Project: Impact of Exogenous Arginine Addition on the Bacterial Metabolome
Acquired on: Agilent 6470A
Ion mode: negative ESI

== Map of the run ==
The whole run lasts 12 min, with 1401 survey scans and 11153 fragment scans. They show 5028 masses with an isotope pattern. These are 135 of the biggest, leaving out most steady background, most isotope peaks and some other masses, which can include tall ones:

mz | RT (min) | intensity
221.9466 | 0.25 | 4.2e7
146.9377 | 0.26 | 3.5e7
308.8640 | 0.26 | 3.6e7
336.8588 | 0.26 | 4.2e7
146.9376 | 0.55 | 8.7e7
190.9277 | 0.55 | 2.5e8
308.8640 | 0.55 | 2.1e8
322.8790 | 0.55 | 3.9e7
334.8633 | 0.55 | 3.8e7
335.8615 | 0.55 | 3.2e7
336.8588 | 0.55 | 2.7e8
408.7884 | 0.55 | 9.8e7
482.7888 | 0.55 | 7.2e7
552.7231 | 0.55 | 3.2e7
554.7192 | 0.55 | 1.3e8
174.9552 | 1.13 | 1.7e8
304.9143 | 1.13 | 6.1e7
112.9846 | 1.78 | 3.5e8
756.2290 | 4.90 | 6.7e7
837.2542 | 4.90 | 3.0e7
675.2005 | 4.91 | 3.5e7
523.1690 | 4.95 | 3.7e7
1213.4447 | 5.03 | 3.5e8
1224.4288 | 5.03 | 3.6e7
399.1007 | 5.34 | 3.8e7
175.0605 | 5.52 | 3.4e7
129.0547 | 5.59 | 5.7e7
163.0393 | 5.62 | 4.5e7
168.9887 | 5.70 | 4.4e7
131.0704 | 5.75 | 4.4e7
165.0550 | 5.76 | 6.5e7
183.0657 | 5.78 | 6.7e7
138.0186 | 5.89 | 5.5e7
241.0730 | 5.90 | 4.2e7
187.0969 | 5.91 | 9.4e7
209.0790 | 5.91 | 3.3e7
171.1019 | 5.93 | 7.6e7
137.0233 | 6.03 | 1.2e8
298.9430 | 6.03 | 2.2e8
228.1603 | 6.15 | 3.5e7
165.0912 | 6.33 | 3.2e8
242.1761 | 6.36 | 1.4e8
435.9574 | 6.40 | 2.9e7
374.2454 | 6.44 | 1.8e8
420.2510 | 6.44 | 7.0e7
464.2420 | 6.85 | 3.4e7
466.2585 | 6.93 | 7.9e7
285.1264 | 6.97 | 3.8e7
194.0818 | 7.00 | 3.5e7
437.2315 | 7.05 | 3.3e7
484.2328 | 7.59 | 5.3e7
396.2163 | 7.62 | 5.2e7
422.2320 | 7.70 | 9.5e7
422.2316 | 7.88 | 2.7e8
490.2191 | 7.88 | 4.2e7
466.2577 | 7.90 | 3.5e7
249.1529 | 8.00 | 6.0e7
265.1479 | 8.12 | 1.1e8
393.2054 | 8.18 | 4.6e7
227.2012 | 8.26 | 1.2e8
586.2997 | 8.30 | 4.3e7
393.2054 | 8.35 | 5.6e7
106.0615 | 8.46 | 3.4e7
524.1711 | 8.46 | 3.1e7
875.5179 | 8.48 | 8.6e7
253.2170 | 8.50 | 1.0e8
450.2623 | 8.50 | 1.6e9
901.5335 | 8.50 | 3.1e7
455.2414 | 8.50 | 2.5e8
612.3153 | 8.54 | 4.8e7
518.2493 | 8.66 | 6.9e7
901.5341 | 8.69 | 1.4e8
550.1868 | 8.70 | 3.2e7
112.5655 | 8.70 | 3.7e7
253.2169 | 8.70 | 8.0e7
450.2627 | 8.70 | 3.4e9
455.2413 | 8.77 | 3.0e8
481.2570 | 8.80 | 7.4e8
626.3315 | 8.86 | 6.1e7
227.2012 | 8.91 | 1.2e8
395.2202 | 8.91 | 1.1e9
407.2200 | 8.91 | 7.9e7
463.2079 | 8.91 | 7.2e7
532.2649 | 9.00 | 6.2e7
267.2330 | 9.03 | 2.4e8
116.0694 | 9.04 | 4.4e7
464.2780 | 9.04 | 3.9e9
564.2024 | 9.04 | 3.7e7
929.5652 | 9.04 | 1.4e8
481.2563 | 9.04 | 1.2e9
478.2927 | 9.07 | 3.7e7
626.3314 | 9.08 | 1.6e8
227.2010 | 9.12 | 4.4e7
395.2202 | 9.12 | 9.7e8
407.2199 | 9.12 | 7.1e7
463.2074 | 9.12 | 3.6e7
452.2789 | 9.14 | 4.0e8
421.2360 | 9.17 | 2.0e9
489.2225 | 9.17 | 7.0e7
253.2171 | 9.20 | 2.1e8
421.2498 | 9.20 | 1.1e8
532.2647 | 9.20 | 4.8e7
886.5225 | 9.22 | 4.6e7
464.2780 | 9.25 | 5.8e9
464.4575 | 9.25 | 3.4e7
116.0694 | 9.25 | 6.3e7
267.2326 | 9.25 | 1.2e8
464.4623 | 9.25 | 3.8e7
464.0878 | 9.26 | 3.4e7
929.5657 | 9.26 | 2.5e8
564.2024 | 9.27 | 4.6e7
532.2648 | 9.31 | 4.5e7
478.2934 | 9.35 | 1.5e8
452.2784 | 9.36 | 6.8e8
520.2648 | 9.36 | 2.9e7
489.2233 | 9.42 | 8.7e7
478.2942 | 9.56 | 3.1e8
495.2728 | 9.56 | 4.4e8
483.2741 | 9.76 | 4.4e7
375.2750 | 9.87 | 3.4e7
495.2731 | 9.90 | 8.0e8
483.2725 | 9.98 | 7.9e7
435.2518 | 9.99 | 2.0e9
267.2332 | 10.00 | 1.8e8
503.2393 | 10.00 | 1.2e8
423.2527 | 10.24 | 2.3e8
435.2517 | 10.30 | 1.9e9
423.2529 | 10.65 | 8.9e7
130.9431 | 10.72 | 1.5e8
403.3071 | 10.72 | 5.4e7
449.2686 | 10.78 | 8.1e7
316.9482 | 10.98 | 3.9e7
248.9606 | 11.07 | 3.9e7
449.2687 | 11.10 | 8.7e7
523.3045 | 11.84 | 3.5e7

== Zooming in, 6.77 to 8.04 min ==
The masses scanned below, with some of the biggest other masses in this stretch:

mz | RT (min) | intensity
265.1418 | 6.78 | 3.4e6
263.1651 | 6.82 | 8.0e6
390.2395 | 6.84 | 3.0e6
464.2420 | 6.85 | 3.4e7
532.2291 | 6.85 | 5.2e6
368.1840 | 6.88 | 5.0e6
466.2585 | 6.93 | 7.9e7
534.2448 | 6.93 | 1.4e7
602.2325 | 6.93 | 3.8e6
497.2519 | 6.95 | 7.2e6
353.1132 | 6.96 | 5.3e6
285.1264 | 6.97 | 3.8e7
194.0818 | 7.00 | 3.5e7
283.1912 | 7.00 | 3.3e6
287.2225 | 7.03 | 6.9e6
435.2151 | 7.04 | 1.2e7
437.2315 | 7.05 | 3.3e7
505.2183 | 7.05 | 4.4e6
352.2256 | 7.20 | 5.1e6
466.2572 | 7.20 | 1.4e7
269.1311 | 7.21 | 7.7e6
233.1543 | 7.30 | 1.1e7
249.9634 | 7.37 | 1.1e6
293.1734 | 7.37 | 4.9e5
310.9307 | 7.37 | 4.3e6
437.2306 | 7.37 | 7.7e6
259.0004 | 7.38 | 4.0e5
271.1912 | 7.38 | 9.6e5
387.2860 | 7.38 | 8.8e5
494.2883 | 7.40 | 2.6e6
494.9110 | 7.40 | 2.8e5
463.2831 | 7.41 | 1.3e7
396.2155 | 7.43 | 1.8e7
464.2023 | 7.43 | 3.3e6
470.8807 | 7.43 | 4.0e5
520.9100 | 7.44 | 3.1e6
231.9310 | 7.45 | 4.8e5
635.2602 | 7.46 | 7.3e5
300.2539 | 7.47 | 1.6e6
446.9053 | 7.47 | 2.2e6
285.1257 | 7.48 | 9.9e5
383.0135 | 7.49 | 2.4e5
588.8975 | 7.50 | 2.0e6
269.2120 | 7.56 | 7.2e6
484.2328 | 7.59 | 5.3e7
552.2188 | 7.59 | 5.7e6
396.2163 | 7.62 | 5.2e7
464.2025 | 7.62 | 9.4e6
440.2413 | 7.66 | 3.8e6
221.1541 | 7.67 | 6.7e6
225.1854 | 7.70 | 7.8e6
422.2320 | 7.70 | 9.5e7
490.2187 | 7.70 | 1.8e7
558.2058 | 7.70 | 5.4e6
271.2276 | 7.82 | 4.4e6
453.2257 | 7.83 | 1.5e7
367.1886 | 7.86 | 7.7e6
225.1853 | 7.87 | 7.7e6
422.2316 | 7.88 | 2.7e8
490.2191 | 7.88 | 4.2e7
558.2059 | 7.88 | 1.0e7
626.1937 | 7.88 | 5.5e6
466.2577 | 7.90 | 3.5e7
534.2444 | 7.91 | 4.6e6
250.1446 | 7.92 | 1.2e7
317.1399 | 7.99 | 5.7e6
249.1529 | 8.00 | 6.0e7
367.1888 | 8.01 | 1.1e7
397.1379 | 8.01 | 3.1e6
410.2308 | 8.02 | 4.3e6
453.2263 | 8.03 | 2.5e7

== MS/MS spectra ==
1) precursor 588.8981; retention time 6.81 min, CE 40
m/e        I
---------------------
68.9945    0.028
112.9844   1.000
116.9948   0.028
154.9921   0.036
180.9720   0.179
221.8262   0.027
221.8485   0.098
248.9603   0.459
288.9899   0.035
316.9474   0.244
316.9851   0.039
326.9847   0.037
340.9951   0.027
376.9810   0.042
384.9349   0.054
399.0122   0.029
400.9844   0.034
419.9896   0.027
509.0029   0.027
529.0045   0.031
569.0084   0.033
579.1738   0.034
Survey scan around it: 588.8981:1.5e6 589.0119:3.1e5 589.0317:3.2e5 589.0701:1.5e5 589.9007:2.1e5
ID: Reads as inorganic or metal-containing ion.

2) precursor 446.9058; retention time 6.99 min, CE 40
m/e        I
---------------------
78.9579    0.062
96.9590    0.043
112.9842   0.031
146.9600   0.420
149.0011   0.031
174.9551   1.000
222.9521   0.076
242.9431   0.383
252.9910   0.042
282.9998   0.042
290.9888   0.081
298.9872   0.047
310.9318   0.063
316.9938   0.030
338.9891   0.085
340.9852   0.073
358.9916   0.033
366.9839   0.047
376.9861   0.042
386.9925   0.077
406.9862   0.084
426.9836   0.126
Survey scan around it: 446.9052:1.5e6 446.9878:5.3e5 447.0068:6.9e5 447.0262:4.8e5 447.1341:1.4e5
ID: Reads as inorganic or metal-containing ion. The spectrum may be mixed.

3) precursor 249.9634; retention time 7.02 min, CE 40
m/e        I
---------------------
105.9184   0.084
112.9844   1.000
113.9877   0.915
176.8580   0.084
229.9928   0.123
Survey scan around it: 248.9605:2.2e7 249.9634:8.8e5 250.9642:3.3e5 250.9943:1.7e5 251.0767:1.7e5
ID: Reads as inorganic or metal-containing ion. This scan alone may not settle the call.

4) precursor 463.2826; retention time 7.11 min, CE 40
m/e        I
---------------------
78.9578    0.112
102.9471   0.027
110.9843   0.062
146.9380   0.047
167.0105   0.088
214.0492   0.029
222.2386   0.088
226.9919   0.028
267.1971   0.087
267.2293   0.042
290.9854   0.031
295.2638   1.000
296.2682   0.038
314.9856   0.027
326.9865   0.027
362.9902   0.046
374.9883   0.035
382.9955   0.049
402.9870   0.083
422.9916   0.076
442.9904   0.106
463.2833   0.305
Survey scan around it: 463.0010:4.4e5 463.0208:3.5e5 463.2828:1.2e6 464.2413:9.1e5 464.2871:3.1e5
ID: Likely formula C23H45O7P ([M-H]-, ion C23H44O7P-). Likely class: Glycerophospholipids. The spectrum may be mixed.
Peaks: 78.9578 = O3P- | 110.9843 = CH4O4P- | 167.0105 = C4H8O5P- | 267.1971 = C16H27O3- | 267.2293 = C17H31O2- | 295.2638 = C19H35O2- | 463.2833 = C23H44O7P- (precursor)

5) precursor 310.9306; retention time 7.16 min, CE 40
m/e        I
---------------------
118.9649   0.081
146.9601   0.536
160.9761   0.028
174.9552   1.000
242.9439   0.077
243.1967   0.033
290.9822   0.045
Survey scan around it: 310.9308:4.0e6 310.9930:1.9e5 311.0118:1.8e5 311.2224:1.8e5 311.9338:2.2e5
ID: Reads as inorganic or metal-containing ion.

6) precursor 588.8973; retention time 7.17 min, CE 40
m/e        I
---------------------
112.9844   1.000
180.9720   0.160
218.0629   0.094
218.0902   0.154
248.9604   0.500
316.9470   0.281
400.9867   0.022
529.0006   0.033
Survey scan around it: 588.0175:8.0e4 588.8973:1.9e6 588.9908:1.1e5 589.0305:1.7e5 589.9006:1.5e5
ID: Reads as inorganic or metal-containing ion.

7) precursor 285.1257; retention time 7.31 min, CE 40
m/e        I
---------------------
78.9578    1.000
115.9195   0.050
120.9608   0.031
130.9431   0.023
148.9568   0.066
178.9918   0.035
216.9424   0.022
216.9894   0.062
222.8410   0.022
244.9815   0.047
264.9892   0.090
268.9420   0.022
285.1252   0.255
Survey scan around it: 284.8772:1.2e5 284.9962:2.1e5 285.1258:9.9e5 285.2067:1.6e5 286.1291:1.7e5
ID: Ranked ion formulas (unconfirmed): C14H22O4P- 0.11.

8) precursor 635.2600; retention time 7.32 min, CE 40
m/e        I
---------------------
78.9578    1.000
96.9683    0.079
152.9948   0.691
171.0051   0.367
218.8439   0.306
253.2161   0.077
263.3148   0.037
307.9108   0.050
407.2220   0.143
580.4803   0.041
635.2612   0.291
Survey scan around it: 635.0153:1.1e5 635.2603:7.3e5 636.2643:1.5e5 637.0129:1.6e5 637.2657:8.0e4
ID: Ranked ion formulas (unconfirmed): C25H49O14P2- 0.58. Top candidate: [M-H]- of C25H50O14P2. Under C25H49O14P2-: fragment formulas: 253.2161 C16H29O2-, 171.0051 C3H8O6P-, 152.9948 C3H6O5P-, 96.9683 H2O4P-, 78.9578 O3P-.

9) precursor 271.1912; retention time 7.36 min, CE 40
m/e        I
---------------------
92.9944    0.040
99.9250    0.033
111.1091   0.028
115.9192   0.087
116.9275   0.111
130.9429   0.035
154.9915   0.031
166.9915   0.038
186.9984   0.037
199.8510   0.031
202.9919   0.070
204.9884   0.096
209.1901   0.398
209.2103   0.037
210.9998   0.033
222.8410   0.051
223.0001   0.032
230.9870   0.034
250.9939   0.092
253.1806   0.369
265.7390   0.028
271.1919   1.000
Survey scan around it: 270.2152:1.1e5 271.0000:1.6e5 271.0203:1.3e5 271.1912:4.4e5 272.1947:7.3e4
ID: A weak lead: FA 15:1;O2, C15H28O4, [M-H]-. The spectrum may be mixed.
Peaks: 209.1901 = C14H25O- (CH2O3 lost) | 253.1806 = C15H25O3- (H2O lost) | 271.1919 = C15H27O4- (precursor)

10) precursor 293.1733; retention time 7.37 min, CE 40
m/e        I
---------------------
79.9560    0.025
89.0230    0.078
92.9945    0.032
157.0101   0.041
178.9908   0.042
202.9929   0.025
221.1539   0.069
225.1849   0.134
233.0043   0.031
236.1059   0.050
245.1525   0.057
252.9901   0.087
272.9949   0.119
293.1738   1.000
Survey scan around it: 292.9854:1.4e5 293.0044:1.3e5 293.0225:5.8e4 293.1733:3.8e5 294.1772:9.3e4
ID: Elutes with scan 9, and the two masses fit one molecule, C15H28O4, as [M-H]- there and [M+Na-2H]- here. The ion is then C15H26NaO4-.

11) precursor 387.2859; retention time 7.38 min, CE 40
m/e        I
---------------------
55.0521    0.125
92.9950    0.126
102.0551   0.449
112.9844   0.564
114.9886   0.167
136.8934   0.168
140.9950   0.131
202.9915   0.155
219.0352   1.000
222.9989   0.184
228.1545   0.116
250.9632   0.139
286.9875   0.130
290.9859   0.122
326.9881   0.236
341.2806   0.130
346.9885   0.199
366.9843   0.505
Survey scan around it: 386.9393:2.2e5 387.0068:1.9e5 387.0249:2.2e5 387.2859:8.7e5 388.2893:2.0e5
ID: Tentative composition C20H39N2O5-. Much of the strong signal is not assigned to this ion. The spectrum may be mixed.

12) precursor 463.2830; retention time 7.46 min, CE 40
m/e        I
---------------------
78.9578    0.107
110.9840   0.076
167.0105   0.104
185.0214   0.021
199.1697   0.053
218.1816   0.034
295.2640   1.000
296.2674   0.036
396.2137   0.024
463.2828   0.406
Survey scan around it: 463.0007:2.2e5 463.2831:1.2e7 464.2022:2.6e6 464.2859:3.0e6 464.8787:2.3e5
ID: Likely formula C23H45O7P ([M-H]-, ion C23H44O7P-). Likely class: Glycerophospholipids.
Peaks: 78.9578 = O3P- | 110.9840 = CH4O4P- | 167.0105 = C4H8O5P- | 199.1697 = C12H23O2- | 295.2640 = C19H35O2- | 463.2828 = C23H44O7P- (precursor)

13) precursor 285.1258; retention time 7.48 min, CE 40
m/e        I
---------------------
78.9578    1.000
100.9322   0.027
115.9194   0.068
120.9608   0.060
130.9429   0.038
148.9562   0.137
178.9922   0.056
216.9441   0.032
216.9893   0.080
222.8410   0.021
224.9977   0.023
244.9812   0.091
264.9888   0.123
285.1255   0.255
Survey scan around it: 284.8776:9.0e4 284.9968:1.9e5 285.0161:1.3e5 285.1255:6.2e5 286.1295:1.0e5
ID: Ranked ion formulas (unconfirmed): C14H22O4P- 0.16.

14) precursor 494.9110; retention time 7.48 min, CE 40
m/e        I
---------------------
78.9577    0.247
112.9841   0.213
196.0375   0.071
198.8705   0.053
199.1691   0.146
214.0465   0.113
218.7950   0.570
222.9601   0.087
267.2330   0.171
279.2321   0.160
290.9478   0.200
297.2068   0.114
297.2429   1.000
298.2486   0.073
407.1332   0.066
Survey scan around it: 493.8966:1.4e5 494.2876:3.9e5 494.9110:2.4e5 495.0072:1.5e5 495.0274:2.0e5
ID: Reads as inorganic or metal-containing ion. This scan alone may not settle the call. The spectrum may be mixed.

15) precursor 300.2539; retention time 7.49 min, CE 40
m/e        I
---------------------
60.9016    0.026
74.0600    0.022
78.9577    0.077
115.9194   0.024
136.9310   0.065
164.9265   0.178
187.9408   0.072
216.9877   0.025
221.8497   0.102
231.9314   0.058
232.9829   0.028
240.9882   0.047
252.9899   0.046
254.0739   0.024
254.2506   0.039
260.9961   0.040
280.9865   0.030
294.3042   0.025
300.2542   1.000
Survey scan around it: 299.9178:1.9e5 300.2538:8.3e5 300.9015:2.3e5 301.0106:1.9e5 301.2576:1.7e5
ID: Tentative composition C17H34NO3-. This scan alone may not settle the call.

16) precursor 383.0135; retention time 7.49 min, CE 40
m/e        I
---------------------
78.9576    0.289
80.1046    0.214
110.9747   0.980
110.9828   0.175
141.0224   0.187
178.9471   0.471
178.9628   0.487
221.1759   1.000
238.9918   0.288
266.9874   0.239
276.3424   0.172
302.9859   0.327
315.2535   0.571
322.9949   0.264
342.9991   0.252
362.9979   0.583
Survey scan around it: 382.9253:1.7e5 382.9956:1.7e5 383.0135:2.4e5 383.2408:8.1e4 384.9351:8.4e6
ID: Reads as inorganic or metal-containing ion. This scan alone may not settle the call. The spectrum may be mixed.

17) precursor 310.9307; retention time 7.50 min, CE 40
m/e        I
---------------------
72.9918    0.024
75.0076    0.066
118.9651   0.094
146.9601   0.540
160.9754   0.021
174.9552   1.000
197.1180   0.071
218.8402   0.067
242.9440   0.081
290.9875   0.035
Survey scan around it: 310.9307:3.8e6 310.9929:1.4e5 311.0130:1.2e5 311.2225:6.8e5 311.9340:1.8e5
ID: Reads as inorganic or metal-containing ion.

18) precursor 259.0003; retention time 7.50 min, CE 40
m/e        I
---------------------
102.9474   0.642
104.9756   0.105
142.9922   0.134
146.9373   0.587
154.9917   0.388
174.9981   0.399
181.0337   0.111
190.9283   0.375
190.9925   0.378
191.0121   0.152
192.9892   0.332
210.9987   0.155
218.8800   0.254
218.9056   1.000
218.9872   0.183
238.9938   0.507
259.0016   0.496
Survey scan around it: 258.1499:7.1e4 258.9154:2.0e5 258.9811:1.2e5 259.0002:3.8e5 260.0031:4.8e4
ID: Probably not a sample metabolite as such: copper adduct ion, CuC6H11N3O3Na-.

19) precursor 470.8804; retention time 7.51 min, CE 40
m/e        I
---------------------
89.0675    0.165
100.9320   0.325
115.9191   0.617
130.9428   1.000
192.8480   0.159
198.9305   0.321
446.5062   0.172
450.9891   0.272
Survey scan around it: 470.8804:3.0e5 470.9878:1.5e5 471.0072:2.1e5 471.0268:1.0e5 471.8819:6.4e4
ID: Reads as inorganic or metal-containing ion. The spectrum may be mixed.

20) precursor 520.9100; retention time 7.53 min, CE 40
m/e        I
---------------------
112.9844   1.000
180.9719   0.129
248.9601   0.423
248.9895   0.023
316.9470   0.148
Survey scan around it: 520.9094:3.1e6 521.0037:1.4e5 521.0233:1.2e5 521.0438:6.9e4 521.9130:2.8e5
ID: Reads as inorganic or metal-containing ion.

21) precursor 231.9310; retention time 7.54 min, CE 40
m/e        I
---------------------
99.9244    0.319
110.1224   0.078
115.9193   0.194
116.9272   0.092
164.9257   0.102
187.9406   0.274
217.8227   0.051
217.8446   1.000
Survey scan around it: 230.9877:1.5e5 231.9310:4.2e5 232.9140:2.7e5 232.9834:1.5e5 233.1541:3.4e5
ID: Reads as inorganic or metal-containing ion.

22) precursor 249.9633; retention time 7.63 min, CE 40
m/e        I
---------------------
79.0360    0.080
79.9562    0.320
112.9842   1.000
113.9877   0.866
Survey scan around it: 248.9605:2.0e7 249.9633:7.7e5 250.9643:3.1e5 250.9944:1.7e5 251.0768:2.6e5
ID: Reads as inorganic or metal-containing ion. This scan alone may not settle the call.

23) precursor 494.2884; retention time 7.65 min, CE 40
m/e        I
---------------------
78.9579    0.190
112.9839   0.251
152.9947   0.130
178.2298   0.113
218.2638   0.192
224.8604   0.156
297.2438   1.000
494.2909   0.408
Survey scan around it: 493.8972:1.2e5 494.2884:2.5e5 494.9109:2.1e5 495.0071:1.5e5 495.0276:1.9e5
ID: Likely formula C23H46NO8P ([M-H]-, ion C23H45NO8P-). Likely class: Glycerophospholipids. The spectrum may be mixed.
Peaks: 78.9579 = O3P- | 152.9947 = C3H6O5P- | 297.2438 = C18H33O3- | 494.2909 = C23H45NO8P- (precursor)

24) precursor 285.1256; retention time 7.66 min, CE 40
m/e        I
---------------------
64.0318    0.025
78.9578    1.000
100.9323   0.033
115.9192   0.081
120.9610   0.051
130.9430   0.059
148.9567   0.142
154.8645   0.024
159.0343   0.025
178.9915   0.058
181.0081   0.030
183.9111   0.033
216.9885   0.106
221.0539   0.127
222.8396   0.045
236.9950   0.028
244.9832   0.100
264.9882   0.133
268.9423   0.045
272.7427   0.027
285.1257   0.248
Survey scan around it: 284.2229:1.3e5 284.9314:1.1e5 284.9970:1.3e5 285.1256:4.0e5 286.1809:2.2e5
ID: Tentative composition C14H22O4P-. The spectrum may be mixed.
Peaks: 78.9578 = O3P- | 285.1257 = C14H22O4P- (precursor)
Possible structures for C14H23O4P [M-H]- (probability): (4-octylphenyl) dihydrogen phosphate, CCCCCCCCc1ccc(OP(=O)(O)O)cc1 (7%) | (2,4-ditert-butylphenyl) dihydrogen phosphate, CC(C)(C)c1ccc(OP(=O)(O)O)c(C(C)(C)C)c1 (6%) | (3,5-ditert-butylphenyl) dihydrogen phosphate, CC(C)(C)c1cc(OP(=O)(O)O)cc(C(C)(C)C)c1 (3%) | not listed (84%)

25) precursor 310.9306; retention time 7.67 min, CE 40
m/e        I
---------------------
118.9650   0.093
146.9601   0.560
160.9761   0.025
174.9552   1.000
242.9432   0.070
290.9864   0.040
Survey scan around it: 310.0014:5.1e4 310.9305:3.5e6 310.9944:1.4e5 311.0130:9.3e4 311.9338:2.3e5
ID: Reads as inorganic or metal-containing ion.

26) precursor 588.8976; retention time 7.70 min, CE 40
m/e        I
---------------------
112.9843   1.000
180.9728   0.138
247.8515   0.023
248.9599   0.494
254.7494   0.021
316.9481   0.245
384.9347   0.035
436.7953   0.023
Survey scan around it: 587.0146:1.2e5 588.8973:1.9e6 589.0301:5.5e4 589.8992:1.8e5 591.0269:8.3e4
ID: Reads as inorganic or metal-containing ion.

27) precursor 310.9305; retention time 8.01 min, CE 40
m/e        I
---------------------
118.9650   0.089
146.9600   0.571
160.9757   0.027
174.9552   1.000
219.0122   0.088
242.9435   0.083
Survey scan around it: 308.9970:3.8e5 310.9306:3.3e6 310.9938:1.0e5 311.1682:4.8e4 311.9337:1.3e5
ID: Reads as inorganic or metal-containing ion.

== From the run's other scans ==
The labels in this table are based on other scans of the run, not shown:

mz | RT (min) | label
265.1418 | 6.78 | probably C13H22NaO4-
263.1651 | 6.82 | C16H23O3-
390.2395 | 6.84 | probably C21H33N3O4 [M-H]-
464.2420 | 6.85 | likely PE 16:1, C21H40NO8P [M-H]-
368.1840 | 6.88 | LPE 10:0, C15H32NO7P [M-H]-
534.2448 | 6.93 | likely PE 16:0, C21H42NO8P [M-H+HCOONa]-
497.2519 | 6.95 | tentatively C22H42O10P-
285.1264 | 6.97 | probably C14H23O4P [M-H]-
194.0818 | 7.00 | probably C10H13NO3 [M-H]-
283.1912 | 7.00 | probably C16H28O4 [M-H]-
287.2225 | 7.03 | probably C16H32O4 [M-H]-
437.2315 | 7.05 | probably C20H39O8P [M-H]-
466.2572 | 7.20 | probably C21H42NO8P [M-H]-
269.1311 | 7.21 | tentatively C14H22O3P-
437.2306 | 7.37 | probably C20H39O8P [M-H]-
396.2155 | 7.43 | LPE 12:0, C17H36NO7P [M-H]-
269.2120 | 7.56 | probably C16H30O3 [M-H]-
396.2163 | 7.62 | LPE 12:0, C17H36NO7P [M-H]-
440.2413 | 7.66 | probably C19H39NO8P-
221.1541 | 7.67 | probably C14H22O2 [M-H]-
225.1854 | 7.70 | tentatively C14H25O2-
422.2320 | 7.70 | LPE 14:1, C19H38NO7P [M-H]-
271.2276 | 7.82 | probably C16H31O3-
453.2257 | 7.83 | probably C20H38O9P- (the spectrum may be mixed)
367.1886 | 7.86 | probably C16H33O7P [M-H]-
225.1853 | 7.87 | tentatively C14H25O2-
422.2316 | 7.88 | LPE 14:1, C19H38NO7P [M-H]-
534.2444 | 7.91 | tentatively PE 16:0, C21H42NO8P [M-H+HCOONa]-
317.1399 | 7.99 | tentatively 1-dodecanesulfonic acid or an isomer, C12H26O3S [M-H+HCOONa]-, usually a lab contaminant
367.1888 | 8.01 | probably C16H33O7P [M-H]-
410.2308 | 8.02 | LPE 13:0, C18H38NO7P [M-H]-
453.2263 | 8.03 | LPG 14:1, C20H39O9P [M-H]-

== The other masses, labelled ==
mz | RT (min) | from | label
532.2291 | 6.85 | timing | probably [M-H+HCOONa]- of the molecule that gives 464.2420 (likely PE 16:1)
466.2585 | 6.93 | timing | probably [M-H]- of the molecule that gives 534.2448 (likely PE 16:0)
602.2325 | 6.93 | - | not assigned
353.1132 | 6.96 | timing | probably [M-H+HCOONa]- of the molecule that gives 285.1264 (C14H23O4P)
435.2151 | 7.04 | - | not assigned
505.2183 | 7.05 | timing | probably [M-H+HCOONa]- of the molecule that gives 437.2315 (C20H39O8P)
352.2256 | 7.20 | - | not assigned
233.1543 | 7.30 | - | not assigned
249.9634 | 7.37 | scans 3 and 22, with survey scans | probably an isotope peak of 248.9604
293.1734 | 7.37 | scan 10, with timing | probably [M+Na-2H]- of the molecule that gives 271.1912 (tentatively FA 15:1;O2)
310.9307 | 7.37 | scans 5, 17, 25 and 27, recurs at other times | probably an inorganic or metal-containing ion (perhaps background, or a peak's tail)
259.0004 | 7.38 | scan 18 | probably a copper adduct ion
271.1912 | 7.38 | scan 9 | tentatively FA 15:1;O2, C15H28O4 [M-H]- (the spectrum may be mixed)
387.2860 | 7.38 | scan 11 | tentatively C20H39N2O5- (the spectrum may be mixed)
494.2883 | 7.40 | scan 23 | probably C23H46NO8P [M-H]- (the spectrum may be mixed)
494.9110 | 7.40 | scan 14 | probably an inorganic or metal-containing ion
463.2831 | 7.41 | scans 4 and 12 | probably C23H45O7P [M-H]- (the spectrum may be mixed)
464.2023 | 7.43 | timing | probably [M-H+HCOONa]- of the molecule that gives 396.2155 (LPE 12:0)
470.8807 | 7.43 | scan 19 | probably an inorganic or metal-containing ion
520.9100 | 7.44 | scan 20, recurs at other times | probably an inorganic or metal-containing ion (perhaps background, or a peak's tail)
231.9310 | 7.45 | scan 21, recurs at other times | probably an inorganic or metal-containing ion (perhaps background, or a peak's tail)
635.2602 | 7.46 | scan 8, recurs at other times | not assigned (perhaps background, or a peak's tail)
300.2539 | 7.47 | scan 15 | tentatively C17H34NO3-
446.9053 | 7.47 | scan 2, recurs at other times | probably an inorganic or metal-containing ion (perhaps background, or a peak's tail)
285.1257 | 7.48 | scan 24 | tentatively C14H22O4P- (the spectrum may be mixed)
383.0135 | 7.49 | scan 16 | probably an inorganic or metal-containing ion
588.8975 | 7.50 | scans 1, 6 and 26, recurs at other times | probably an inorganic or metal-containing ion (perhaps background, or a peak's tail)
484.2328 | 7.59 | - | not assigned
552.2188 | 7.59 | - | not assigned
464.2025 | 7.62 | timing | probably [M-H+HCOONa]- of the molecule that gives 396.2163 (LPE 12:0)
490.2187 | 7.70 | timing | probably [M-H+HCOONa]- of the molecule that gives 422.2320 (LPE 14:1)
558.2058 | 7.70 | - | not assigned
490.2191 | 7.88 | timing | probably [M-H+HCOONa]- of the molecule that gives 422.2316 (LPE 14:1)
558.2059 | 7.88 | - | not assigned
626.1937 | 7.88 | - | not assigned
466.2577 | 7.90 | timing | probably [M-H]- of the molecule that gives 534.2444 (tentatively PE 16:0)
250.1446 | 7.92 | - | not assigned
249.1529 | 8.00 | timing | probably [M-H]- of the molecule that gives 317.1399 (tentatively 1-dodecanesulfonic acid or an isomer), usually a lab contaminant
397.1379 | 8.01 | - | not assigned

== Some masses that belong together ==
- At 6.85 min, 2 masses probably come from one molecule, likely PE 16:1 (C21H40NO8P): 464.2420 [M-H]- and 532.2291 [M-H+HCOONa]-.
- At 6.93 min, 2 masses probably come from one molecule, likely PE 16:0 (C21H42NO8P): 534.2448 [M-H+HCOONa]- and 466.2585 [M-H]-.
- At 6.97 min, 2 masses probably come from one molecule, C14H23O4P: 285.1264 [M-H]- and 353.1132 [M-H+HCOONa]-.
- At 7.05 min, 2 masses probably come from one molecule, C20H39O8P: 437.2315 [M-H]- and 505.2183 [M-H+HCOONa]-.
- At 7.38 min, 2 masses probably come from one molecule, tentatively FA 15:1;O2 (C15H28O4): 271.1912 [M-H]- and 293.1734 [M+Na-2H]-.
- At 7.43 min, 2 masses probably come from one molecule, LPE 12:0 (C17H36NO7P): 396.2155 [M-H]- and 464.2023 [M-H+HCOONa]-.
- At 7.62 min, 2 masses probably come from one molecule, LPE 12:0 (C17H36NO7P): 396.2163 [M-H]- and 464.2025 [M-H+HCOONa]-.
- At 7.70 min, 2 masses probably come from one molecule, LPE 14:1 (C19H38NO7P): 422.2320 [M-H]- and 490.2187 [M-H+HCOONa]-.
- At 7.88 min, 2 masses probably come from one molecule, LPE 14:1 (C19H38NO7P): 422.2316 [M-H]- and 490.2191 [M-H+HCOONa]-.
- At 7.91 min, 2 masses probably come from one molecule, tentatively PE 16:0 (C21H42NO8P): 534.2444 [M-H+HCOONa]- and 466.2577 [M-H]-.
- At 7.99 min, 2 masses probably come from one molecule, tentatively 1-dodecanesulfonic acid or an isomer (C12H26O3S), usually a lab contaminant: 317.1399 [M-H+HCOONa]- and 249.1529 [M-H]-.